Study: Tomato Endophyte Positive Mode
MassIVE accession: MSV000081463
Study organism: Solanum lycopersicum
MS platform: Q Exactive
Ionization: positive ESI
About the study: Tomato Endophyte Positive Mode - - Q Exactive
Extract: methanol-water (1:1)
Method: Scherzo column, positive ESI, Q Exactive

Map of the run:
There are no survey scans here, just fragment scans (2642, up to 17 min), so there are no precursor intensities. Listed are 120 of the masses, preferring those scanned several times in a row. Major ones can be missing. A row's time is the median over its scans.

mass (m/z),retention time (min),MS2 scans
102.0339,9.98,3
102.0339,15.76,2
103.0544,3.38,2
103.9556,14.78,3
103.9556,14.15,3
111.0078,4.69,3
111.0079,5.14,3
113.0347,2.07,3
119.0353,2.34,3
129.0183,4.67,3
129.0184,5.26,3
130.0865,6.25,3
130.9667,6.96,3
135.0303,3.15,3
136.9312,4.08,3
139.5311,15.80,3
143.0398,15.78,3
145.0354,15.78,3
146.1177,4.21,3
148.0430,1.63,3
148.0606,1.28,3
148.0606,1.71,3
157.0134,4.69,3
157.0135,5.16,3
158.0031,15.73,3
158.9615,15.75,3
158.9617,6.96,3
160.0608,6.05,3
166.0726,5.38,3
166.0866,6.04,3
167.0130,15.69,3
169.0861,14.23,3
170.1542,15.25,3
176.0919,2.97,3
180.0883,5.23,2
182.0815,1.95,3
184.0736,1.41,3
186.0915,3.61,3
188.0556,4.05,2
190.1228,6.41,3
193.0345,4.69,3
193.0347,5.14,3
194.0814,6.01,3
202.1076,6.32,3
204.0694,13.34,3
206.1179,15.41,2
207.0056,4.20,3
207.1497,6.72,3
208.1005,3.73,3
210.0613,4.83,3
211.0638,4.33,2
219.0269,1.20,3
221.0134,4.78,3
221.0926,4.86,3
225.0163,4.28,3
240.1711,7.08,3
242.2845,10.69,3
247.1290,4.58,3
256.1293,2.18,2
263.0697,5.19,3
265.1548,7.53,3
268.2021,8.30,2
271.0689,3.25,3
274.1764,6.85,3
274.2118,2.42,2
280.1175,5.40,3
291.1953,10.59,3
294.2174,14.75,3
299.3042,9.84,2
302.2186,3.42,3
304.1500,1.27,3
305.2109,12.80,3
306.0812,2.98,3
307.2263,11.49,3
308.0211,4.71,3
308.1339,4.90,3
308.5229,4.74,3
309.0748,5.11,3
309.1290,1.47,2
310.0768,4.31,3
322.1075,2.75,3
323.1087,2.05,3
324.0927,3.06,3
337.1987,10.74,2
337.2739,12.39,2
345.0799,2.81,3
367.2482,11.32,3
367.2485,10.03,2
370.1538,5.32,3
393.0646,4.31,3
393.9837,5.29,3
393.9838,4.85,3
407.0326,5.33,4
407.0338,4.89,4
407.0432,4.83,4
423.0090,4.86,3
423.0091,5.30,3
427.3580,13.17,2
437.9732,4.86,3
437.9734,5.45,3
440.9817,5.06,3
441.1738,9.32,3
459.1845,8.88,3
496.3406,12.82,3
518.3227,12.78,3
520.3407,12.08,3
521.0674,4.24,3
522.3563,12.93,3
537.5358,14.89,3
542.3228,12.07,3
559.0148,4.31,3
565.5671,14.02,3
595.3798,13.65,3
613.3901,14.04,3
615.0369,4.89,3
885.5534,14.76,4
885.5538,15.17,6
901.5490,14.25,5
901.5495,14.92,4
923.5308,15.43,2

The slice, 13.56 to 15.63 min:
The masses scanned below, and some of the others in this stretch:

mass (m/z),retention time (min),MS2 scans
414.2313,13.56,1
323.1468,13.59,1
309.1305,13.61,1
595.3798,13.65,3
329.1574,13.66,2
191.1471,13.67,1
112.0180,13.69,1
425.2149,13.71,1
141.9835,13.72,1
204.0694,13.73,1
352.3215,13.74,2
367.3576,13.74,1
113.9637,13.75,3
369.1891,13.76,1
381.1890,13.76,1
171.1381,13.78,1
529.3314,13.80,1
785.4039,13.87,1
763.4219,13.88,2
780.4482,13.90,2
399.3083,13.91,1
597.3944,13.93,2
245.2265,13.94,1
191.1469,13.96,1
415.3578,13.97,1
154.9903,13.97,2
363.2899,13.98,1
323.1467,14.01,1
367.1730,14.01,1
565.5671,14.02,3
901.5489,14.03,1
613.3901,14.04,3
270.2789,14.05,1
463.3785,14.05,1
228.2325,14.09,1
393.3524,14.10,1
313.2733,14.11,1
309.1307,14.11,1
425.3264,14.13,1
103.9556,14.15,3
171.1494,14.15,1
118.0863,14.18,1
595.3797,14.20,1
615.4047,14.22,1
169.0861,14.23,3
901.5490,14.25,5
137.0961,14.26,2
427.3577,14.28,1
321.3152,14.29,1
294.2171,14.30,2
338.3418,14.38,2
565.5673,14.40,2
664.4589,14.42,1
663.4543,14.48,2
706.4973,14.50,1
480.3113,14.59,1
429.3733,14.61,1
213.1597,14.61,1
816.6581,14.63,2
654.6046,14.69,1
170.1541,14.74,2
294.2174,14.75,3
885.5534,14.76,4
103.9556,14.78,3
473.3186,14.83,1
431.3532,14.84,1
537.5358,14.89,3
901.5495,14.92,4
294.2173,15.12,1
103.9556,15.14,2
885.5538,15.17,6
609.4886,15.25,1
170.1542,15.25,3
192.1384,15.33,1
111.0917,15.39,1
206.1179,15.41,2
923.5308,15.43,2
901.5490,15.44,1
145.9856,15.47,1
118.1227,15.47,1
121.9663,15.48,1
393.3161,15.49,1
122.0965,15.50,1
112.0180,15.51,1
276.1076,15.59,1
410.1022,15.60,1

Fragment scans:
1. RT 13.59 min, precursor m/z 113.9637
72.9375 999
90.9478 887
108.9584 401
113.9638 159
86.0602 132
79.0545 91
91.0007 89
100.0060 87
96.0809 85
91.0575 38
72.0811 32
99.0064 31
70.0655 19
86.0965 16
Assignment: Probably not a sample metabolite as such: iron adduct ion, FeC2H4NO+. Confidence 0.97.

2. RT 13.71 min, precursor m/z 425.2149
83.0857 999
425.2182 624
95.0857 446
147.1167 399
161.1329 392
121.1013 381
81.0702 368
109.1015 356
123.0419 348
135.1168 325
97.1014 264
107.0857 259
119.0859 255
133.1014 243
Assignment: By mass alone: 161.1329 C12H17+, 147.1167 C11H15+, 135.1168 C10H15+, 133.1014 C10H13+, 121.1013 C9H13+, 119.0859 C9H11+, 109.1015 C8H13+, 107.0857 C8H11+, 97.1014 C7H13+, 95.0857 C7H11+, 83.0857 C6H11+, 81.0702 C6H9+. Tentative formulas, best first: C26H33O3S+, score 0.35; C20H34NaO8+, score 0.15. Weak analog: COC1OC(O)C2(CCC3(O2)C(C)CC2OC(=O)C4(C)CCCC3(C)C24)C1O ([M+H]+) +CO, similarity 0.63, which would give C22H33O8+.

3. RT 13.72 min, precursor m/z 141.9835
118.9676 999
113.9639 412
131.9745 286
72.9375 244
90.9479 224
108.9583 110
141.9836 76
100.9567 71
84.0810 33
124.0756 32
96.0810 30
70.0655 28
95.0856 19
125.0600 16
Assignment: Likely inorganic or metal-containing ion. Confidence 0.80.

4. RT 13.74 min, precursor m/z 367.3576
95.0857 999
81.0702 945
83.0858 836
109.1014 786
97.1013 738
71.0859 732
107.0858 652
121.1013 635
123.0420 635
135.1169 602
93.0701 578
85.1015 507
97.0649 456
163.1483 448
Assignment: Composition C24H47O2+; not identified further. Confidence 0.96.
Fragment ions:
163.1483 C12H19+
135.1169 C10H15+
121.1013 C9H13+
109.1014 C8H13+
107.0858 C8H11+
97.1013 C7H13+
97.0649 C6H9O+
95.0857 C7H11+
93.0701 C7H9+
85.1015 C6H13+
83.0858 C6H11+
81.0702 C6H9+
71.0859 C5H11+

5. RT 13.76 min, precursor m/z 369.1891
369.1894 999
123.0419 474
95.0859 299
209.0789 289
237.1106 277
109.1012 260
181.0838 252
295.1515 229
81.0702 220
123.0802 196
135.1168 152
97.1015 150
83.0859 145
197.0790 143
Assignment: C17H30NaO7+; most likely C17H30O7 as [M+Na]+. No structure assigned. Confidence 0.70.
Fragment ions:
369.1894 C17H30NaO7+ precursor
295.1515 C14H24NaO5+ (loss of C3H6O2)
237.1106 C11H18NaO4+ (loss of C6H12O3)
209.0789 C9H14NaO4+ (loss of C8H16O3)
197.0790 C8H14NaO4+ (loss of C9H16O3)
181.0838 C8H14NaO3+ (loss of C9H16O4)
135.1168 C10H15+
123.0802 C8H11O+
123.0419 C5H8NaO2+
109.1012 C8H13+
97.1015 C7H13+
95.0859 C7H11+
83.0859 C6H11+
81.0702 C6H9+

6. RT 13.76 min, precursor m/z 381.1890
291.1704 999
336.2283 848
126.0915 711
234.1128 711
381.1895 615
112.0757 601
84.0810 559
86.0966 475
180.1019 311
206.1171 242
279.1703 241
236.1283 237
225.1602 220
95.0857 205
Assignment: By mass alone: 126.0915 C7H12NO+, 95.0857 C7H11+, 86.0966 C5H12N+, 84.0810 C5H10N+.

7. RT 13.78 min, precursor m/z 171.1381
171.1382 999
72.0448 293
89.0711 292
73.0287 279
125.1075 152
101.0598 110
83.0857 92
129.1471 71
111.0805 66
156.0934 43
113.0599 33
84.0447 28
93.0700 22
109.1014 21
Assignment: Composition C10H19O2+; not identified further.

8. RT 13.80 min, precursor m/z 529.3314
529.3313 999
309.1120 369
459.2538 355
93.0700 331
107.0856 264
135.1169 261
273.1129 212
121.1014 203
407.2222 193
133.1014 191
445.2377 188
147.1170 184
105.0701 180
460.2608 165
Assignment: Tentative formulas, best first: C35H45O4+, score 0.87. If C35H45O4+: assigned ions: 459.2538 C30H35O4+, 445.2377 C29H33O4+, 407.2222 C26H31O4+, 309.1120 C19H17O4+, 273.1129 C16H17O4+, 147.1170 C11H15+, 135.1169 C10H15+, 133.1014 C10H13+, 121.1014 C9H13+, 107.0856 C8H11+, 105.0701 C8H9+, 93.0700 C7H9+.

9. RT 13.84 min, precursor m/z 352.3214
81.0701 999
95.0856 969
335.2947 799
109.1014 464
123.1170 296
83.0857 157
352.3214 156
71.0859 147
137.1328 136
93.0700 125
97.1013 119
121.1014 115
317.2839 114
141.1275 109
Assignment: Tentatively the lipid FA 22:3 (C22H38O2, [M+NH4]+). Confidence 0.55.
Fragment ions:
352.3214 C22H42NO2+ precursor
335.2947 C22H39O2+ (loss of NH3)
317.2839 C22H37O+ (loss of H2O + NH3)
141.1275 C9H17O+
137.1328 C10H17+
123.1170 C9H15+
121.1014 C9H13+
109.1014 C8H13+
97.1013 C7H13+
95.0856 C7H11+
93.0700 C7H9+
83.0857 C6H11+
81.0701 C6H9+
71.0859 C5H11+

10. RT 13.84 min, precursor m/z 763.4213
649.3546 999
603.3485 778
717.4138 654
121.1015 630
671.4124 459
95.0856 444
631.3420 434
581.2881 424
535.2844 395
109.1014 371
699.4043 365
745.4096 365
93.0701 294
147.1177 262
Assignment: Neutral losses: H2O to 745.4096, CH2O2 to 717.4138, CH2O2 + H2O to 699.4043. By mass alone: 147.1177 C11H15+, 121.1015 C9H13+, 109.1014 C8H13+, 95.0856 C7H11+, 93.0701 C7H9+.

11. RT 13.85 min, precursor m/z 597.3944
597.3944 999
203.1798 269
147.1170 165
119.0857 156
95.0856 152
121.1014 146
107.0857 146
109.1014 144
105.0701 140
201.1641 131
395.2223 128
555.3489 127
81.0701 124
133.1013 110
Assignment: Best ion formula, uncertain: C40H53O4+. Confidence 0.78.
Fragment ions:
597.3944 C40H53O4+ precursor
555.3489 C37H47O4+ (loss of C3H6)
395.2223 C25H31O4+
203.1798 C15H23+
201.1641 C15H21+
147.1170 C11H15+
133.1013 C10H13+
121.1014 C9H13+
119.0857 C9H11+
109.1014 C8H13+
107.0857 C8H11+
105.0701 C8H9+
95.0856 C7H11+
81.0701 C6H9+

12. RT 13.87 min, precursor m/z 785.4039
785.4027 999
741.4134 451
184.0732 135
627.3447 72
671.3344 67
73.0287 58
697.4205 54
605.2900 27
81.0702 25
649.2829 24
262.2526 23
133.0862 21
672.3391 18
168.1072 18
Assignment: Neutral losses: CO2 to 741.4134. By mass alone: 81.0702 C6H9+, 73.0287 C3H5O2+.

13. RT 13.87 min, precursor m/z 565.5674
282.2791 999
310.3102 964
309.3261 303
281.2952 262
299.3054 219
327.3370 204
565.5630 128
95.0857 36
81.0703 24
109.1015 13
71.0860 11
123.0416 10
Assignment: [M+H]+ of C36H72N2O2; probably N-[2-(hexadecanoylamino)ethyl]octadecanamide, CCCCCCCCCCCCCCCCCC(=O)NCCNC(=O)CCCCCCCCCCCCCCC or a near isomer. Confidence 0.73. Class: Fatty Acyls.
Fragment ions:
565.5630 C36H73N2O2+ precursor
327.3370 C20H43N2O+
310.3102 C20H40NO+
309.3261 C20H41N2+
299.3054 C18H39N2O+
282.2791 C18H36NO+
281.2952 C18H37N2+

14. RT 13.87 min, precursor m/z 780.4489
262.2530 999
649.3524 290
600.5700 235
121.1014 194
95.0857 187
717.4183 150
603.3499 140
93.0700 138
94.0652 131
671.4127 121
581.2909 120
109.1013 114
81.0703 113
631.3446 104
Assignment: By mass alone: 121.1014 C9H13+, 109.1013 C8H13+, 95.0857 C7H11+, 94.0652 C6H8N+, 93.0700 C7H9+, 81.0703 C6H9+.

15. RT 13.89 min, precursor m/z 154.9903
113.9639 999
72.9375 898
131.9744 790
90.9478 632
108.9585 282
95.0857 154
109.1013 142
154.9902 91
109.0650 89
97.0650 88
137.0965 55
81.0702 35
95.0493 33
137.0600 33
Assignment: Likely inorganic or metal-containing ion. Confidence 0.80.

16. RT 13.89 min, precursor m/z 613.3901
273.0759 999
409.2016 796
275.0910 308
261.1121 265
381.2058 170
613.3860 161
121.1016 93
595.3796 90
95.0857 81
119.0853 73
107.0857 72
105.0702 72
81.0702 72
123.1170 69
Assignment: Tentative formulas, best first: C40H53O5+, score 0.85; C32H57N2O7S+, score 0.12. The first would be C40H52O5 as [M+H]+. If C40H53O5+: fragments: 595.3796 C40H51O4+, 409.2016 C25H29O5+, 381.2058 C24H29O4+, 275.0910 C15H15O5+, 273.0759 C15H13O5+, 261.1121 C15H17O4+, 123.1170 C9H15+, 121.1016 C9H13+, 119.0853 C9H11+, 107.0857 C8H11+, 105.0702 C8H9+, 95.0857 C7H11+, 81.0702 C6H9+.

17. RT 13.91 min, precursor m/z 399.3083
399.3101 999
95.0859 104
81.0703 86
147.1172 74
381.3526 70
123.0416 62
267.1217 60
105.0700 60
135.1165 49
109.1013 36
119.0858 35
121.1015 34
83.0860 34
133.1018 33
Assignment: [M+Na]+ of C21H44O5; a weak lead is 2-[2-[2-(2-tridecoxyethoxy)ethoxy]ethoxy]ethanol, CCCCCCCCCCCCCOCCOCCOCCOCCO or something close to it. Confidence 0.53. Class: Organooxygen compounds. This ion alone may not settle the call.
Fragment ions:
399.3101 C21H44NaO5+ precursor
147.1172 C11H15+
135.1165 C10H15+
133.1018 C10H13+
121.1015 C9H13+
119.0858 C9H11+
109.1013 C8H13+
105.0700 C8H9+
95.0859 C7H11+
83.0860 C6H11+
81.0703 C6H9+

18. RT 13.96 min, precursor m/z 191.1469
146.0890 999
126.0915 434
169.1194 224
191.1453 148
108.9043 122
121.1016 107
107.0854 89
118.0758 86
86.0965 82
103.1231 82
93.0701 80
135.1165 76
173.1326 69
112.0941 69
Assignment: Neutral losses: C2H7N to 146.0890.

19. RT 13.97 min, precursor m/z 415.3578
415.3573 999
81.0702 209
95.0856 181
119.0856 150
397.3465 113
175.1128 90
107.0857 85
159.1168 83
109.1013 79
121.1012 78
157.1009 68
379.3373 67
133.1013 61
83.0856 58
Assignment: C28H47O2+; most likely C28H46O2 as [M+H]+. No structure assigned. Confidence 0.83. Class: Steroids and steroid derivatives.
Chance of each structure for C28H46O2 [M+H]+:
7-Ketocampesterol, CC(C)C(C)CCC(C)C1CCC2C3C(=O)C=C4CC(O)CCC4(C)C3CCC12C (12%)
CC(C)C(C)CCC(C)C1CCC2C3C(C=O)=C4CC(O)CCC4(C)C3CCC12C (10%)
5a-Campestan-3,6-dion, CC(C)C(C)CCC(C)C1CCC2C3CC(=O)C4CC(=O)CCC4(C)C3CCC12C (4%)
CCC(CCCC1CCC2C3C(=O)C=C4CC(O)CCC4(C)C3CCC12C)C(C)C (4%)
CC(CCCC(C)(C)C)C1CCC2C3C(=O)C=C4CC(O)CCC4(C)C3CCC12C (3%)
not listed (67%)
Fragment ions:
415.3573 C28H47O2+ precursor
397.3465 C28H45O+ (loss of H2O)
379.3373 C28H43+ (loss of 2 H2O)
175.1128 C12H15O+
159.1168 C12H15+
157.1009 C12H13+
133.1013 C10H13+
121.1012 C9H13+
119.0856 C9H11+
109.1013 C8H13+
107.0857 C8H11+
95.0856 C7H11+
83.0856 C6H11+
81.0702 C6H9+

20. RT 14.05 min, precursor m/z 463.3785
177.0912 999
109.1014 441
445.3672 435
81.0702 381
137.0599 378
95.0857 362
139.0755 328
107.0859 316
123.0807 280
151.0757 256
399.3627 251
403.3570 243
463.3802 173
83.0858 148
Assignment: Composition C29H51O4+; not identified further. Confidence 0.97.
Fragment ions:
463.3802 C29H51O4+ precursor
445.3672 C29H49O3+ (loss of H2O)
403.3570 C27H47O2+ (loss of C2H4O2)
399.3627 C28H47O+ (loss of CH2O2 + H2O)
177.0912 C11H13O2+
151.0757 C9H11O2+
139.0755 C8H11O2+
137.0599 C8H9O2+
123.0807 C8H11O+
109.1014 C8H13+
107.0859 C8H11+
95.0857 C7H11+
83.0858 C6H11+
81.0702 C6H9+

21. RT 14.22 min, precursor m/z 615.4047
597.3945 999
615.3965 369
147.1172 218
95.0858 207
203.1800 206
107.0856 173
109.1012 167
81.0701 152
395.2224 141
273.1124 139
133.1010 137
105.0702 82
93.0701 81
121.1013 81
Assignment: Best ion formula, uncertain: C40H55O5+. Confidence 0.80. Class: Prenol lipids.
Fragment ions:
597.3945 C40H53O4+ (loss of H2O)
395.2224 C25H31O4+
273.1124 C16H17O4+
203.1800 C15H23+
147.1172 C11H15+
133.1010 C10H13+
121.1013 C9H13+
109.1012 C8H13+
107.0856 C8H11+
105.0702 C8H9+
95.0858 C7H11+
93.0701 C7H9+
81.0701 C6H9+

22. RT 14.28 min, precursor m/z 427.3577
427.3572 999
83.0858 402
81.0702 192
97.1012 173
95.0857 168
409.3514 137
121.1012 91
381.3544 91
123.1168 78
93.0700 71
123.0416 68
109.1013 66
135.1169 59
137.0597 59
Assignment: C29H47O2+; most likely C29H46O2 as [M+H]+. No structure assigned. Confidence 0.78. Class: Steroids and steroid derivatives.
Chance of each structure for C29H46O2 [M+H]+:
Stigmast-4-ene-3,6-dione, CCC(CCC(C)C1CCC2C3CC(=O)C4=CC(=O)CCC4(C)C3CCC12C)C(C)C (36%)
CCC(CCC(C)C1CCC2(C)C1CCC1C2CC(=O)C2=CC(=O)CCC21C)C(C)C (8%)
not listed (56%)
Fragment ions:
427.3572 C29H47O2+ precursor
137.0597 C8H9O2+
135.1169 C10H15+
123.1168 C9H15+
121.1012 C9H13+
109.1013 C8H13+
97.1012 C7H13+
95.0857 C7H11+
93.0700 C7H9+
83.0858 C6H11+
81.0702 C6H9+

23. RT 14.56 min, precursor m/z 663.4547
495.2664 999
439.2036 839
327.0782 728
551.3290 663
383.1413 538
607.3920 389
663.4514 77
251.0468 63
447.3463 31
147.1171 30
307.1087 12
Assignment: Neutral losses: C4H8 to 607.3920. Tentative formulas, best first: C42H64O4P+, score 0.61. The first would be C42H63O4P as [M+H]+. If C42H64O4P+: fragments: 607.3920 C38H56O4P+, 551.3290 C34H48O4P+, 495.2664 C30H40O4P+, 439.2036 C26H32O4P+, 383.1413 C22H24O4P+, 327.0782 C18H16O4P+, 251.0468 C12H12O4P+.

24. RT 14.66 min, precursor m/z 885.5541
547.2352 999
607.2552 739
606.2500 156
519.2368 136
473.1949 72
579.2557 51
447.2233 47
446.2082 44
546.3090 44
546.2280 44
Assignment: [M+H]+ of C55H72N4O6; a weak lead is Pheophytin-b, C=Cc1c(C)c2cc3nc(c4c5[nH]c(cc6nc(cc1[nH]2)C(C=O)=C6CC)c(C)c5C(=O)C4C(=O)OC)C(CCC(=O)OCC=C(C)CCCC(C)CCCC(C)CCCC(C)C)C3C or something close to it. Confidence 0.66. Class: Tetrapyrroles and derivatives.
Fragment ions:
607.2552 C35H35N4O6+
606.2500 C35H34N4O6+•
547.2352 C33H31N4O4+
546.2280 C35H32NO5+
519.2368 C29H33N3O6+•
447.2233 C22H31N4O6+
446.2082 C26H28N3O4+

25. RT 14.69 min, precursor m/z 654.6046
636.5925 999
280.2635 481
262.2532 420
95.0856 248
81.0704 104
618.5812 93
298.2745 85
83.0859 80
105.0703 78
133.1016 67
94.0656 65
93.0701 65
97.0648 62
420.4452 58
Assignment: Composition C40H80NO5+; not identified further. Confidence 1.00.
Fragment ions:
636.5925 C40H78NO4+ (loss of H2O)
618.5812 C40H76NO3+ (loss of 2 H2O)
298.2745 C18H36NO2+
280.2635 C18H34NO+
262.2532 C18H32N+
133.1016 C10H13+
105.0703 C8H9+
97.0648 C6H9O+
95.0856 C7H11+
94.0656 C6H8N+
93.0701 C7H9+
83.0859 C6H11+
81.0704 C6H9+

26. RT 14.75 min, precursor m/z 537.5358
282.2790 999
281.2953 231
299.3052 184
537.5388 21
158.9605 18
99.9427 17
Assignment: [M+H]+ of C34H68N2O2; probably N-[2-(hexadecanoylamino)ethyl]hexadecanamide, CCCCCCCCCCCCCCCC(=O)NCCNC(=O)CCCCCCCCCCCCCCC or a near isomer. Confidence 0.73. Class: Fatty Acyls.
Fragment ions:
537.5388 C34H69N2O2+ precursor
299.3052 C18H39N2O+
282.2790 C18H36NO+
281.2953 C18H37N2+

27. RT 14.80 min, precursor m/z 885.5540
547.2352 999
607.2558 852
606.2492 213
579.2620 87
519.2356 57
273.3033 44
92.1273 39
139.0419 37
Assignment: [M+H]+ of C55H72N4O6; a weak lead is Pheophytin-b, C=Cc1c(C)c2cc3nc(c4c5[nH]c(cc6nc(cc1[nH]2)C(C=O)=C6CC)c(C)c5C(=O)C4C(=O)OC)C(CCC(=O)OCC=C(C)CCCC(C)CCCC(C)CCCC(C)C)C3C or something close to it. Confidence 0.66.
Fragment ions:
607.2558 C35H35N4O6+
606.2492 C35H34N4O6+•
579.2620 C34H35N4O5+
547.2352 C33H31N4O4+

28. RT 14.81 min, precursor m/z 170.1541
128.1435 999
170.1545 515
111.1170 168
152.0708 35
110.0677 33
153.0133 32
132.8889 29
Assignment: C10H20NO+; most likely C10H19NO as [M+H]+. No structure assigned. Confidence 0.84.
Chance of each structure for C10H19NO [M+H]+:
N-oct-7-enylacetamide, C=CCCCCCCNC(C)=O (12%)
not listed (88%)
Fragment ions:
170.1545 C10H20NO+ precursor
128.1435 C8H18N+ (loss of C2H2O)
111.1170 C8H15+ (loss of C2H5NO)

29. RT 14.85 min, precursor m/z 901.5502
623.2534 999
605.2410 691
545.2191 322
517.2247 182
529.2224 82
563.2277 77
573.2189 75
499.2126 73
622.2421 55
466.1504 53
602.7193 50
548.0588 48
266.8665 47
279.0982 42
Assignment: C55H73N4O7+; most likely C55H72N4O7 as [M+H]+. No structure assigned. Confidence 0.84.
Fragment ions:
623.2534 C35H35N4O7+
605.2410 C35H33N4O6+
563.2277 C33H31N4O5+
545.2191 C33H29N4O4+
279.0982 C13H15N2O5+

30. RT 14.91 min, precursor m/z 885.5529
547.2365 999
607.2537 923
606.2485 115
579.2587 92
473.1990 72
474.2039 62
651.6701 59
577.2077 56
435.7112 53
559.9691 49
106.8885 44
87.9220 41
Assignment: [M+H]+ of C55H72N4O6; a weak lead is Pheophytin-b, C=Cc1c(C)c2cc3nc(c4c5[nH]c(cc6nc(cc1[nH]2)C(C=O)=C6CC)c(C)c5C(=O)C4C(=O)OC)C(CCC(=O)OCC=C(C)CCCC(C)CCCC(C)CCCC(C)C)C3C or something close to it. Confidence 0.65. Class: Tetrapyrroles and derivatives.
Fragment ions:
607.2537 C35H35N4O6+
606.2485 C35H34N4O6+•
579.2587 C34H35N4O5+
577.2077 C33H29N4O6+
547.2365 C33H31N4O4+
474.2039 C27H28N3O5+

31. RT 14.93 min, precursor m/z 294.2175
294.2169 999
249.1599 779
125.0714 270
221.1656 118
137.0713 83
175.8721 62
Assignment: Neutral losses: C2H7N to 249.1599. Tentative formulas, best first: C16H28N3O2+, score 0.71. If C16H28N3O2+: fragments: 249.1599 C14H21N2O2+, 221.1656 C13H21N2O+, 137.0713 C7H9N2O+, 125.0714 C6H9N2O+.

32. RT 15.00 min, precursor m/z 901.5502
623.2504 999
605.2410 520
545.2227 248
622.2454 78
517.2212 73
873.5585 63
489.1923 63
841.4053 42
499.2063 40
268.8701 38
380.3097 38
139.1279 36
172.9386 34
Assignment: Best ion formula, uncertain: C55H73N4O7+. Confidence 0.64.
Chance of each structure for C55H72N4O7 [M+H]+:
C=Cc1c(C)c2cc3nc(c4c5[nH]c(cc6nc(cc1[nH]2)C(C=O)=C6CC)c(C)c5C(=O)C4(O)C(=O)OC)C(CCC(=O)OCC=C(C)CCCC(C)CCCC(C)CCCC(C)C)C3C (43%)
not listed (57%)
Fragment ions:
623.2504 C35H35N4O7+
605.2410 C35H33N4O6+
545.2227 C35H31NO5+•

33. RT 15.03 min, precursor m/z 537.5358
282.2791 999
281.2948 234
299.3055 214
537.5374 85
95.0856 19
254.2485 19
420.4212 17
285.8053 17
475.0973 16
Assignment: [M+H]+ of C34H68N2O2; probably N-[2-(hexadecanoylamino)ethyl]hexadecanamide, CCCCCCCCCCCCCCCC(=O)NCCNC(=O)CCCCCCCCCCCCCCC or a near isomer. Confidence 0.73.
Fragment ions:
537.5374 C34H69N2O2+ precursor
299.3055 C18H39N2O+
282.2791 C18H36NO+
281.2948 C18H37N2+

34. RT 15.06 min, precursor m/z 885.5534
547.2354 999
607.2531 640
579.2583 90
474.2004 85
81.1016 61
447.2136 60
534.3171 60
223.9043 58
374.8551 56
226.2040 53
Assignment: [M+H]+ of C55H72N4O6; a weak lead is Pheophytin-b, C=Cc1c(C)c2cc3nc(c4c5[nH]c(cc6nc(cc1[nH]2)C(C=O)=C6CC)c(C)c5C(=O)C4C(=O)OC)C(CCC(=O)OCC=C(C)CCCC(C)CCCC(C)CCCC(C)C)C3C or something close to it. Confidence 0.63. Class: Tetrapyrroles and derivatives.
Fragment ions:
579.2583 C34H35N4O5+
547.2354 C33H31N4O4+
534.3171 C40H40N+
447.2136 C35H27+

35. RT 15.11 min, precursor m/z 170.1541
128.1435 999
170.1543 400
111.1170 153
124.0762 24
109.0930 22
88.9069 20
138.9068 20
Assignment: C10H20NO+; most likely C10H19NO as [M+H]+. No structure assigned. Confidence 0.88.
Fragment ions:
170.1543 C10H20NO+ precursor
128.1435 C8H18N+ (loss of C2H2O)
111.1170 C8H15+ (loss of C2H5NO)

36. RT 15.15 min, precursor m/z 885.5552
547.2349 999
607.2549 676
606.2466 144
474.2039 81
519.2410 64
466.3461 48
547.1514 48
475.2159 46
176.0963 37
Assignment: [M+H]+ of C55H72N4O6; a weak lead is Pheophytin-b, C=Cc1c(C)c2cc3nc(c4c5[nH]c(cc6nc(cc1[nH]2)C(C=O)=C6CC)c(C)c5C(=O)C4C(=O)OC)C(CCC(=O)OCC=C(C)CCCC(C)CCCC(C)CCCC(C)C)C3C or something close to it. Confidence 0.65.
Fragment ions:
607.2549 C35H35N4O6+
606.2466 C35H34N4O6+•
547.2349 C33H31N4O4+
519.2410 C32H31N4O3+
474.2039 C27H28N3O5+
466.3461 C34H44N+

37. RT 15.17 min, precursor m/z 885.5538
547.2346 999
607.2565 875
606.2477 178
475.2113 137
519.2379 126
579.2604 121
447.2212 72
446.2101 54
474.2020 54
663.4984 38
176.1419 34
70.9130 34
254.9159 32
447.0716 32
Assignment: [M+H]+ of C55H72N4O6; a weak lead is Pheophytin-b, C=Cc1c(C)c2cc3nc(c4c5[nH]c(cc6nc(cc1[nH]2)C(C=O)=C6CC)c(C)c5C(=O)C4C(=O)OC)C(CCC(=O)OCC=C(C)CCCC(C)CCCC(C)CCCC(C)C)C3C or something close to it. Confidence 0.64. Class: Tetrapyrroles and derivatives.
Fragment ions:
607.2565 C35H35N4O6+
606.2477 C35H34N4O6+•
579.2604 C34H35N4O5+
547.2346 C33H31N4O4+
474.2020 C27H28N3O5+

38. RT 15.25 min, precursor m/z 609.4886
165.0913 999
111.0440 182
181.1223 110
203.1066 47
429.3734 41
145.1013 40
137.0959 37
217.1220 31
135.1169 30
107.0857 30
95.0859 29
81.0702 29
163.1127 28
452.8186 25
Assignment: Composition C40H65O4+; not identified further. Confidence 0.92.
Fragment ions:
429.3734 C29H49O2+ (loss of C11H16O2)
203.1066 C13H15O2+
181.1223 C11H17O2+
165.0913 C10H13O2+
145.1013 C11H13+
111.0440 C6H7O2+

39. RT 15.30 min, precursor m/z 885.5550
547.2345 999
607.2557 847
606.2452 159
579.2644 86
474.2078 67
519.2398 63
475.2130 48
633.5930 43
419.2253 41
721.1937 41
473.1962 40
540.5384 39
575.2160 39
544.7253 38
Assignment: [M+H]+ of C55H72N4O6; a weak lead is Pheophytin-b, C=Cc1c(C)c2cc3nc(c4c5[nH]c(cc6nc(cc1[nH]2)C(C=O)=C6CC)c(C)c5C(=O)C4C(=O)OC)C(CCC(=O)OCC=C(C)CCCC(C)CCCC(C)CCCC(C)C)C3C or something close to it. Confidence 0.65. Class: Tetrapyrroles and derivatives.
Fragment ions:
607.2557 C35H35N4O6+
547.2345 C33H31N4O4+
519.2398 C32H31N4O3+
474.2078 C32H28NO3+

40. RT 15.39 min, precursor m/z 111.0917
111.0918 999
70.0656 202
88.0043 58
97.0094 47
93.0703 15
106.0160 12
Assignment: Composition C6H11N2+; not identified further. Confidence 0.99.
Fragment ions:
111.0918 C6H11N2+ precursor
70.0656 C4H8N+ (loss of C2H3N)

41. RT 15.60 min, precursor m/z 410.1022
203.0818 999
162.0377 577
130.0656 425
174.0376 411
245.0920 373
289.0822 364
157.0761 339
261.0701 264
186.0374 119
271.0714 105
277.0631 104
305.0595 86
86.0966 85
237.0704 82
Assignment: C17H20N3O7S+; most likely C17H19N3O7S as [M+H]+. No structure assigned. Confidence 0.90.
Chance of each structure for C17H19N3O7S [M+H]+:
NC(CSc1[nH]c2ccccc2c1CC(NC(=O)CC(=O)O)C(=O)O)C(=O)O (in silico) (7%)
CC(=O)NC(Cc1c(SCC(N)C(=O)O)[nH]c2ccccc12)(C(=O)O)C(=O)O (in silico) (3%)
not listed (90%)
Fragment ions:
305.0595 C14H13N2O4S+ (loss of C3H7NO3)
289.0822 C14H13N2O5+ (loss of C3H7NO2S)
277.0631 C10H15NO6S+•
271.0714 C14H11N2O4+ (loss of C3H9NO3S)
261.0701 C13H13N2O2S+ (loss of C4H7NO5)
245.0920 C13H13N2O3+ (loss of C4H7NO4S)
237.0704 C11H13N2O2S+ (loss of C6H7NO5)
203.0818 C11H11N2O2+
186.0374 C11H8NS+
174.0376 C10H8NS+
162.0377 C9H8NS+
157.0761 C10H9N2+
130.0656 C9H8N+
86.0966 C5H12N+

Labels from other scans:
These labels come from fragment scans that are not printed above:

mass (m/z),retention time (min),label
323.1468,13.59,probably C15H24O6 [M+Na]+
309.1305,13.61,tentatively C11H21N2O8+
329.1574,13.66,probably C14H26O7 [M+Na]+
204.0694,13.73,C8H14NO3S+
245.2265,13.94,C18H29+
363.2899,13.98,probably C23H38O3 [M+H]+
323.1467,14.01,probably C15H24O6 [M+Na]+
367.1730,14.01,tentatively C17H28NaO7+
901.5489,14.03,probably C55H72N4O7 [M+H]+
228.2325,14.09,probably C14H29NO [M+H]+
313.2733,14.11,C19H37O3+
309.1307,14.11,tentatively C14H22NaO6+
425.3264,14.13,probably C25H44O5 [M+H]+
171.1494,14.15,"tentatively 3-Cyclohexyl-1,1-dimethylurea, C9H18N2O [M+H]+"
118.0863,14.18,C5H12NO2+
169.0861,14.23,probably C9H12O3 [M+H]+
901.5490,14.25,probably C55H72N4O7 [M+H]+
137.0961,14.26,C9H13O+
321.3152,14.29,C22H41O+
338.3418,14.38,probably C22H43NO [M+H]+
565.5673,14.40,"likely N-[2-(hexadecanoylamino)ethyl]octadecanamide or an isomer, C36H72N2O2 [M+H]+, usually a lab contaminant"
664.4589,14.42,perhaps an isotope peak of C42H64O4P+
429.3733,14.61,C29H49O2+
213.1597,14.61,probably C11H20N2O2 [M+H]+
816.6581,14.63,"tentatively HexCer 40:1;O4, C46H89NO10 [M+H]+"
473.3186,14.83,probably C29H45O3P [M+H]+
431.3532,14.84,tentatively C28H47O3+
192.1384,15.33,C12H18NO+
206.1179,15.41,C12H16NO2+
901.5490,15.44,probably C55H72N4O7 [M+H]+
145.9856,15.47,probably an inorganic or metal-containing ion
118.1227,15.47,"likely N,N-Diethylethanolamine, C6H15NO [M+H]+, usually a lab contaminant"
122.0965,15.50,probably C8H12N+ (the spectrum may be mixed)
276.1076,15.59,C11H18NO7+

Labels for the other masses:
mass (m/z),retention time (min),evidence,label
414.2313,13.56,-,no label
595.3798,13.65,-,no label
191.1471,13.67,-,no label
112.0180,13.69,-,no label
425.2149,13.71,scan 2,no label
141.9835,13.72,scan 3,probably an inorganic or metal-containing ion
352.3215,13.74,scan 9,"tentatively FA 22:3, C22H38O2 [M+NH4]+"
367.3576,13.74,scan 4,C24H47O2+
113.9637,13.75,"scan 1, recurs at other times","probably an iron adduct ion (perhaps background, or a peak's tail)"
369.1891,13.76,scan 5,probably C17H30O7 [M+Na]+
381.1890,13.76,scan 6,no label
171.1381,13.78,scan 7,probably C10H19O2+
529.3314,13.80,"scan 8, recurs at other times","no label (perhaps background, or a peak's tail)"
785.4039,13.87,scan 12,no label
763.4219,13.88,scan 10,no label
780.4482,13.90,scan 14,no label
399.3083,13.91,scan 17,"tentatively 2-[2-[2-(2-tridecoxyethoxy)ethoxy]ethoxy]ethanol or an isomer, C21H44O5 [M+Na]+, usually a lab contaminant"
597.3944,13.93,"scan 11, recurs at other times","tentatively C40H53O4+ (perhaps background, or a peak's tail)"
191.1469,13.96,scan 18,no label
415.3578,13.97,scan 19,probably C28H46O2 [M+H]+
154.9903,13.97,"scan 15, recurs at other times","probably an inorganic or metal-containing ion (perhaps background, or a peak's tail)"
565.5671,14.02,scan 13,"likely N-[2-(hexadecanoylamino)ethyl]octadecanamide or an isomer, C36H72N2O2 [M+H]+, usually a lab contaminant"
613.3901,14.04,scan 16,no label
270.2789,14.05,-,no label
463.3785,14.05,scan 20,C29H51O4+
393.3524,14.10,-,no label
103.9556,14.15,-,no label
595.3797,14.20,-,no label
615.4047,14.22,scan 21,tentatively C40H55O5+
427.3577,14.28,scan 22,probably C29H46O2 [M+H]+
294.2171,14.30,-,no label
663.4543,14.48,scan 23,no label
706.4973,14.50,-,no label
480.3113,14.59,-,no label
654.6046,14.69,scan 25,C40H80NO5+
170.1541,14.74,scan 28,probably C10H19NO [M+H]+
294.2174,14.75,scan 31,no label
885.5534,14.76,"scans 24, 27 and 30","tentatively Pheophytin-b or an isomer, C55H72N4O6 [M+H]+"
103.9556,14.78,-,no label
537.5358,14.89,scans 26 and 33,"likely N-[2-(hexadecanoylamino)ethyl]hexadecanamide or an isomer, C34H68N2O2 [M+H]+, usually a lab contaminant"
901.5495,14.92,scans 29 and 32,probably C55H72N4O7 [M+H]+
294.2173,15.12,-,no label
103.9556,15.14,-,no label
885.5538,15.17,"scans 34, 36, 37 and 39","tentatively Pheophytin-b or an isomer, C55H72N4O6 [M+H]+"
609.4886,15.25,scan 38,C40H65O4+
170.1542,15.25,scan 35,probably C10H19NO [M+H]+
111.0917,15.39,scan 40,C6H11N2+
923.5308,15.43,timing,probably [M+Na]+ of the molecule that gives 901.5490 (C55H72N4O7)
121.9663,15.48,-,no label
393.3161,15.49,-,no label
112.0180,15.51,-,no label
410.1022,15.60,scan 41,probably C17H19N3O7S [M+H]+

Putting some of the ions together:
- At 15.44 min, 2 masses probably come from one molecule, C55H72N4O7: 901.5490 [M+H]+ and 923.5308 [M+Na]+.